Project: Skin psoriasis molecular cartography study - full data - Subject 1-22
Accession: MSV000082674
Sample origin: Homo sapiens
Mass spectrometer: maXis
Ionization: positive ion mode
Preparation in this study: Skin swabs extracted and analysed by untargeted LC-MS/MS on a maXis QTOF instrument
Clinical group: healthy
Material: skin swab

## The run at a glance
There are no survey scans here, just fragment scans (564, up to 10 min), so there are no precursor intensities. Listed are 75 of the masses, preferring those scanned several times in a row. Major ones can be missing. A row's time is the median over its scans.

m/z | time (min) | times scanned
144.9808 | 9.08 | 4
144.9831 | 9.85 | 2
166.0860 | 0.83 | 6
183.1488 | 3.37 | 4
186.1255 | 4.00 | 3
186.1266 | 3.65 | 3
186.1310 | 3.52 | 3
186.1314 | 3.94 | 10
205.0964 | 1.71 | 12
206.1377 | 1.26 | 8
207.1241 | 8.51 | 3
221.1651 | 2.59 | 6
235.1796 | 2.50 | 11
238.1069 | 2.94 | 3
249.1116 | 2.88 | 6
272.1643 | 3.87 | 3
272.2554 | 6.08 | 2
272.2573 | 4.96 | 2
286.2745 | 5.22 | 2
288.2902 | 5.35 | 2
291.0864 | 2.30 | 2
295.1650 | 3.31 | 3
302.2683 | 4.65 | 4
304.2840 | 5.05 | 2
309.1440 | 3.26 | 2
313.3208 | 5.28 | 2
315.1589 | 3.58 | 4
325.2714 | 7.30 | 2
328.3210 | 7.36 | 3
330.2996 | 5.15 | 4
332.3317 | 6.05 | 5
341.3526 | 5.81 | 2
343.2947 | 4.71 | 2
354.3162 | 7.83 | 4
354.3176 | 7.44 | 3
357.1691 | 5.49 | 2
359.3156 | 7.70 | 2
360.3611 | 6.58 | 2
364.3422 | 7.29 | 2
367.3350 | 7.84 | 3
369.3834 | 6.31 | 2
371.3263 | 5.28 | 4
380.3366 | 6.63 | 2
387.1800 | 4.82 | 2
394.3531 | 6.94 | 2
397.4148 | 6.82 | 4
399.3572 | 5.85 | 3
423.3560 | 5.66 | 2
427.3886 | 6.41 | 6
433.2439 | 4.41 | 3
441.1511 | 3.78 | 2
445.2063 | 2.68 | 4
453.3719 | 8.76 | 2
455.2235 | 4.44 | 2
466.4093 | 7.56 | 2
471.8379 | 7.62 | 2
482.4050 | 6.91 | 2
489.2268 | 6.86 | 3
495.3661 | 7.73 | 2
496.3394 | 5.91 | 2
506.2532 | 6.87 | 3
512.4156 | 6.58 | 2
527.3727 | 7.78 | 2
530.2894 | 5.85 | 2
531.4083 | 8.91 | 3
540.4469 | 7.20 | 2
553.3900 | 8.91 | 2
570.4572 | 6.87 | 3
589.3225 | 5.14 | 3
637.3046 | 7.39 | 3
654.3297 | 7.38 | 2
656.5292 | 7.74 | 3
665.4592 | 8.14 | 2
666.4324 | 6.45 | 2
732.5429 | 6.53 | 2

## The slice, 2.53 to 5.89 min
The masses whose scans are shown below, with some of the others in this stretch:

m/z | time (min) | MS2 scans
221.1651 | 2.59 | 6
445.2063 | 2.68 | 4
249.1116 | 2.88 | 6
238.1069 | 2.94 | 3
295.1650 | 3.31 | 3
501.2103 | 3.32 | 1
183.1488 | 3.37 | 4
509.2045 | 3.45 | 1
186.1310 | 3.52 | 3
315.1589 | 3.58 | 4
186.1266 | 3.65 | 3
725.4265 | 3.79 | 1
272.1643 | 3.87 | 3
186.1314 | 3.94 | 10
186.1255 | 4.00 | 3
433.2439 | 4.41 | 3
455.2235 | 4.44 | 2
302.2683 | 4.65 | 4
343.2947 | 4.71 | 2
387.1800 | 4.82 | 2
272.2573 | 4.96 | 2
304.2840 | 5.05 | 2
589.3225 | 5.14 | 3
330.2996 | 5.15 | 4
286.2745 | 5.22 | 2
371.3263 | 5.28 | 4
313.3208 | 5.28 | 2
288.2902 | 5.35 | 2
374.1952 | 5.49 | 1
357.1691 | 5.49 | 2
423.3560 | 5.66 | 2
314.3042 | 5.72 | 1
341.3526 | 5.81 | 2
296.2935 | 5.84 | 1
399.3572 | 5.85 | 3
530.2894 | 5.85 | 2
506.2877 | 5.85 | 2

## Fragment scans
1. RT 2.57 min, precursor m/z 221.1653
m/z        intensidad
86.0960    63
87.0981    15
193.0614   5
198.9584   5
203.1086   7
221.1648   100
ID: Likely formula C13H20N2O ([M+H]+, ion C13H21N2O+). This scan alone may not settle the call.
Peaks: 86.0960 C5H12N+ (loss of C8H9NO); 221.1648 C13H21N2O+ precursor
Possible structures for C13H20N2O [M+H]+ (probability): prilocaine, CCCNC(C)C(=O)Nc1ccccc1C, p=35%; CCN(C)C(C)C(=O)Nc1ccccc1C (in silico), p=4%; not listed, p=61%

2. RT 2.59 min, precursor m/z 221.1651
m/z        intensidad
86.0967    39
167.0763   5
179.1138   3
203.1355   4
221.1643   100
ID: Tentatively prilocaine, CCCNC(C)C(=O)Nc1ccccc1C (C13H20N2O, [M+H]+).
Peaks: 86.0967 C5H12N+ (loss of C8H9NO); 221.1643 C13H21N2O+ precursor
Possible structures for C13H20N2O [M+H]+ (probability): prilocaine, CCCNC(C)C(=O)Nc1ccccc1C, p=53%; CCN(C)C(C)C(=O)Nc1ccccc1C (in silico), p=3%; not listed, p=44%

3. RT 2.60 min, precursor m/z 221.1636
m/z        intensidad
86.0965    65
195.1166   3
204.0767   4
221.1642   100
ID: Tentatively prilocaine, CCCNC(C)C(=O)Nc1ccccc1C or a related isomer (C13H20N2O, [M+H]+).
Peaks: 86.0965 C5H12N+ (loss of C8H9NO); 221.1642 C13H21N2O+ precursor
Possible structures for C13H20N2O [M+H]+ (probability): prilocaine, CCCNC(C)C(=O)Nc1ccccc1C, p=36%; not listed, p=64%

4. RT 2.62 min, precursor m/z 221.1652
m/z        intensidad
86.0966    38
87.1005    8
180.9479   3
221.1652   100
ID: Likely formula C13H20N2O ([M+H]+, ion C13H21N2O+).
Peaks: 86.0966 C5H12N+ (loss of C8H9NO); 221.1652 C13H21N2O+ precursor
Possible structures for C13H20N2O [M+H]+ (probability): prilocaine, CCCNC(C)C(=O)Nc1ccccc1C, p=12%; CCN(C)C(C)C(=O)Nc1ccccc1C (in silico), p=3%; not listed, p=85%

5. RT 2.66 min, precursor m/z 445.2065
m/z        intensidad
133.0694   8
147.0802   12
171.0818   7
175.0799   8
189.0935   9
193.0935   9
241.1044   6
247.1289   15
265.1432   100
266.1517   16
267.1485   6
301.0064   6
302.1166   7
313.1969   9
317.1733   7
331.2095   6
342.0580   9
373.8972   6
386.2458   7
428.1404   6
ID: Tentatively dihydrophaseic acid 4-O-glucoside, CC(C=CC1(O)C2(C)COC1(C)CC(OC1OC(CO)C(O)C(O)C1O)C2)=CC(=O)O or a related isomer (C21H32O10, [M+H]+).
Peaks: 147.0802 C10H11O+; 265.1432 C15H21O4+ (loss of C6H12O6); 266.1517 C15H22O4+•; 317.1733 C19H25O4+; 331.2095 C17H31O6+ (loss of C4H2O4)

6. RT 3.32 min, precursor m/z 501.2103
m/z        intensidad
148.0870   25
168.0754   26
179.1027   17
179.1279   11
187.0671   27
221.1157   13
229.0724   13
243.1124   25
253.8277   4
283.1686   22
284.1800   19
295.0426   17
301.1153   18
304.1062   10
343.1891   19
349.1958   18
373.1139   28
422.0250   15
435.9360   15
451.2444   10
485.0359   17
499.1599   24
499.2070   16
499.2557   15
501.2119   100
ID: Tentative composition C25H34NaO9+. This ion alone may not settle the call.

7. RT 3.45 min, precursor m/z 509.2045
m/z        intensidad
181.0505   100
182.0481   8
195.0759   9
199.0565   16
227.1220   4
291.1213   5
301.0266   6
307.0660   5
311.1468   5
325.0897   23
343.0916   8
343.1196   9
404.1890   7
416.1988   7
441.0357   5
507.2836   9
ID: Likely formula C25H32O11 ([M+H]+, ion C25H33O11+). This scan alone may not settle the call.
Peaks: 181.0505 C9H9O4+; 291.1213 C16H19O5+; 307.0660 C11H15O10+; 311.1468 C16H23O6+ (loss of C9H10O5); 325.0897 C15H17O8+ (loss of C10H16O3); 343.1196 C19H19O6+ (loss of C6H14O5)

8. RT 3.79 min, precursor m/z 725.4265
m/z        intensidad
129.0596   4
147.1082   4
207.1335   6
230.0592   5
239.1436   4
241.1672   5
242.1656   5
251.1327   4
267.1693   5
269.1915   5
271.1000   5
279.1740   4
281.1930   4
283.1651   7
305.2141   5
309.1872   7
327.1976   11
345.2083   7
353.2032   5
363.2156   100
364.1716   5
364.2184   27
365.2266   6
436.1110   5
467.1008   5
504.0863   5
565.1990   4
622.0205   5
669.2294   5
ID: Tentative composition C42H61O10+.
Peaks: 239.1436 C17H19O+; 269.1915 C19H25O+; 271.1000 C9H19O9+; 279.1740 C20H23O+; 327.1976 C21H27O3+; 345.2083 C21H29O4+; 363.2156 C21H31O5+; 365.2266 C28H29+

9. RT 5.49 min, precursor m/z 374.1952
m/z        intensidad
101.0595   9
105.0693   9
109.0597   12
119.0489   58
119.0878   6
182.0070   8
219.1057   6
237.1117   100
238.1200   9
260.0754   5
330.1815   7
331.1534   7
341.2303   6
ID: Tentative composition C21H28NO5+. This ion alone may not settle the call.
Peaks: 101.0595 C5H9O2+; 105.0693 C8H9+; 119.0489 C8H7O+; 182.0070 C7H4NO5+ (loss of C14H24); 237.1117 C13H17O4+ (loss of C8H11NO); 331.1534 C19H23O5+ (loss of C2H5N)

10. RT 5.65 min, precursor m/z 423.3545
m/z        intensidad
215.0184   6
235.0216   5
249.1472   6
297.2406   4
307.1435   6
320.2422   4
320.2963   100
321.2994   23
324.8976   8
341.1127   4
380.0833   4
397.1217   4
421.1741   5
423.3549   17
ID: Tentative composition C25H47N2O3+. This scan alone may not settle the call.
Peaks: 297.2406 C18H33O3+ (loss of C7H14N2); 320.2963 C21H38NO+ (loss of C4H9NO2); 423.3549 C25H47N2O3+ precursor
Possible structures for C25H46N2O3 [M+H]+ (probability): CCCCCC=CCC=CCCCCCCCC(=O)NCCC[N+](C)(C)CC(=O)[O-], p=28%; not listed, p=72%

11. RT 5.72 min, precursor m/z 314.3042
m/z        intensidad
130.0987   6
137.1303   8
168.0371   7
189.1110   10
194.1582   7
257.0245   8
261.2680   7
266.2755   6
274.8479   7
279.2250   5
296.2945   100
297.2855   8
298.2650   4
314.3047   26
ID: Likely formula C19H39NO2 ([M+H]+, ion C19H40NO2+).
Peaks: 296.2945 C19H38NO+ (loss of H2O); 314.3047 C19H40NO2+ precursor

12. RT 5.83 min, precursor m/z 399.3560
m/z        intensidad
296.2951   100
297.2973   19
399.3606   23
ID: Likely pendecamaine, CCCCCCCCCCCCCCCC(=O)NCCC[N+](C)(C)CC(=O)[O-] or a close isomer (C23H46N2O3, [M+H]+).
Peaks: 296.2951 C19H38NO+ (loss of C4H9NO2); 399.3606 C23H47N2O3+ precursor

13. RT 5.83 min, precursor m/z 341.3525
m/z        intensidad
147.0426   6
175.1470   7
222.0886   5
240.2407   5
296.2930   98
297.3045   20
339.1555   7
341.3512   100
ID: Likely formula C21H44N2O ([M+H]+, ion C21H45N2O+). This scan alone may not settle the call.
Peaks: 175.1470 C13H19+; 296.2930 C19H38NO+ (loss of C2H7N); 341.3512 C21H45N2O+ precursor
Possible structures for C21H44N2O [M+H]+ (probability): N-[3-(dimethylamino)propyl]hexadecanamide, CCCCCCCCCCCCCCCC(=O)NCCCN(C)C, p=43%; N-[2-(dimethylamino)ethyl]heptadecanamide, CCCCCCCCCCCCCCCCC(=O)NCCN(C)C, p=3%; not listed, p=54%

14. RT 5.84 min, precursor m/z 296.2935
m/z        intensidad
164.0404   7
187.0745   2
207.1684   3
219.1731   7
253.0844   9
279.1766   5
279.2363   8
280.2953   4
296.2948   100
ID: Tentative composition C19H38NO+. This scan alone may not settle the call.

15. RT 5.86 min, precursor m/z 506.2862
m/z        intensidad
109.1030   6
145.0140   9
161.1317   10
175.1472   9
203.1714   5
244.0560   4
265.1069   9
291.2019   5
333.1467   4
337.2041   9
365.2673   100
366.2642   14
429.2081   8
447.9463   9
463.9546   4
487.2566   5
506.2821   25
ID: Tentative composition C24H45NO8P+.
Peaks: 145.0140 C5H5O5+; 161.1317 C12H17+; 175.1472 C13H19+; 244.0560 C6H15NO7P+; 265.1069 C14H17O5+; 333.1467 C15H26O6P+ (loss of C9H19NO2); 365.2673 C22H37O4+ (loss of C2H8NO4P); 366.2642 C21H36NO4+ (loss of C3H9O4P); 506.2821 C24H45NO8P+ precursor

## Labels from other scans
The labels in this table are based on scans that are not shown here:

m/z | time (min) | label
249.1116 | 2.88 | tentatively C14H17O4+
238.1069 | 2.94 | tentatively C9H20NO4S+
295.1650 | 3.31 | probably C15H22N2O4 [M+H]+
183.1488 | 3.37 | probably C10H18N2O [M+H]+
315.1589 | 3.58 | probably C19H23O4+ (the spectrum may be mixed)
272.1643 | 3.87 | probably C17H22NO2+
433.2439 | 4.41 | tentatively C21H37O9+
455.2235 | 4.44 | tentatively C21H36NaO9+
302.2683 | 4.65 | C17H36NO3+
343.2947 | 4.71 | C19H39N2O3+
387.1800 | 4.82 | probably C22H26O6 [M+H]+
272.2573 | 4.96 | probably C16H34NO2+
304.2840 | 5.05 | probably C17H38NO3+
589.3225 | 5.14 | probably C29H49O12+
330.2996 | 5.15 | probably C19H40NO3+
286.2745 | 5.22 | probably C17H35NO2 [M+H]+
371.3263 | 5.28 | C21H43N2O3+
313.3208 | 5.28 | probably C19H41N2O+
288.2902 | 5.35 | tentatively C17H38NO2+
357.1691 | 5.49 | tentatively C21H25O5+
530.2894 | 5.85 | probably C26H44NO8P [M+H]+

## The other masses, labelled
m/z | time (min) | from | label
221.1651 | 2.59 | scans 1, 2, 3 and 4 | tentatively prilocaine, C13H20N2O [M+H]+
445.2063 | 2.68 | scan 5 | tentatively dihydrophaseic acid 4-O-glucoside or an isomer, C21H32O10 [M+H]+
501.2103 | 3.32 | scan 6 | tentatively C25H34NaO9+
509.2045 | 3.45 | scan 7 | probably C25H32O11 [M+H]+
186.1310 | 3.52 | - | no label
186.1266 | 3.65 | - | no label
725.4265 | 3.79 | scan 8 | tentatively C42H61O10+
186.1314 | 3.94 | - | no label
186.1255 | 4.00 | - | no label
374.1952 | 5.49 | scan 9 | tentatively C21H28NO5+
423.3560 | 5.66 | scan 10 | tentatively C25H47N2O3+
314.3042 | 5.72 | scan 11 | probably C19H39NO2 [M+H]+
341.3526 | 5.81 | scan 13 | probably C21H44N2O [M+H]+
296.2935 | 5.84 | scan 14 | tentatively C19H38NO+
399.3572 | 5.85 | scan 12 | likely pendecamaine or an isomer, C23H46N2O3 [M+H]+, usually a lab contaminant
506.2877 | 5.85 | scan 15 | tentatively C24H45NO8P+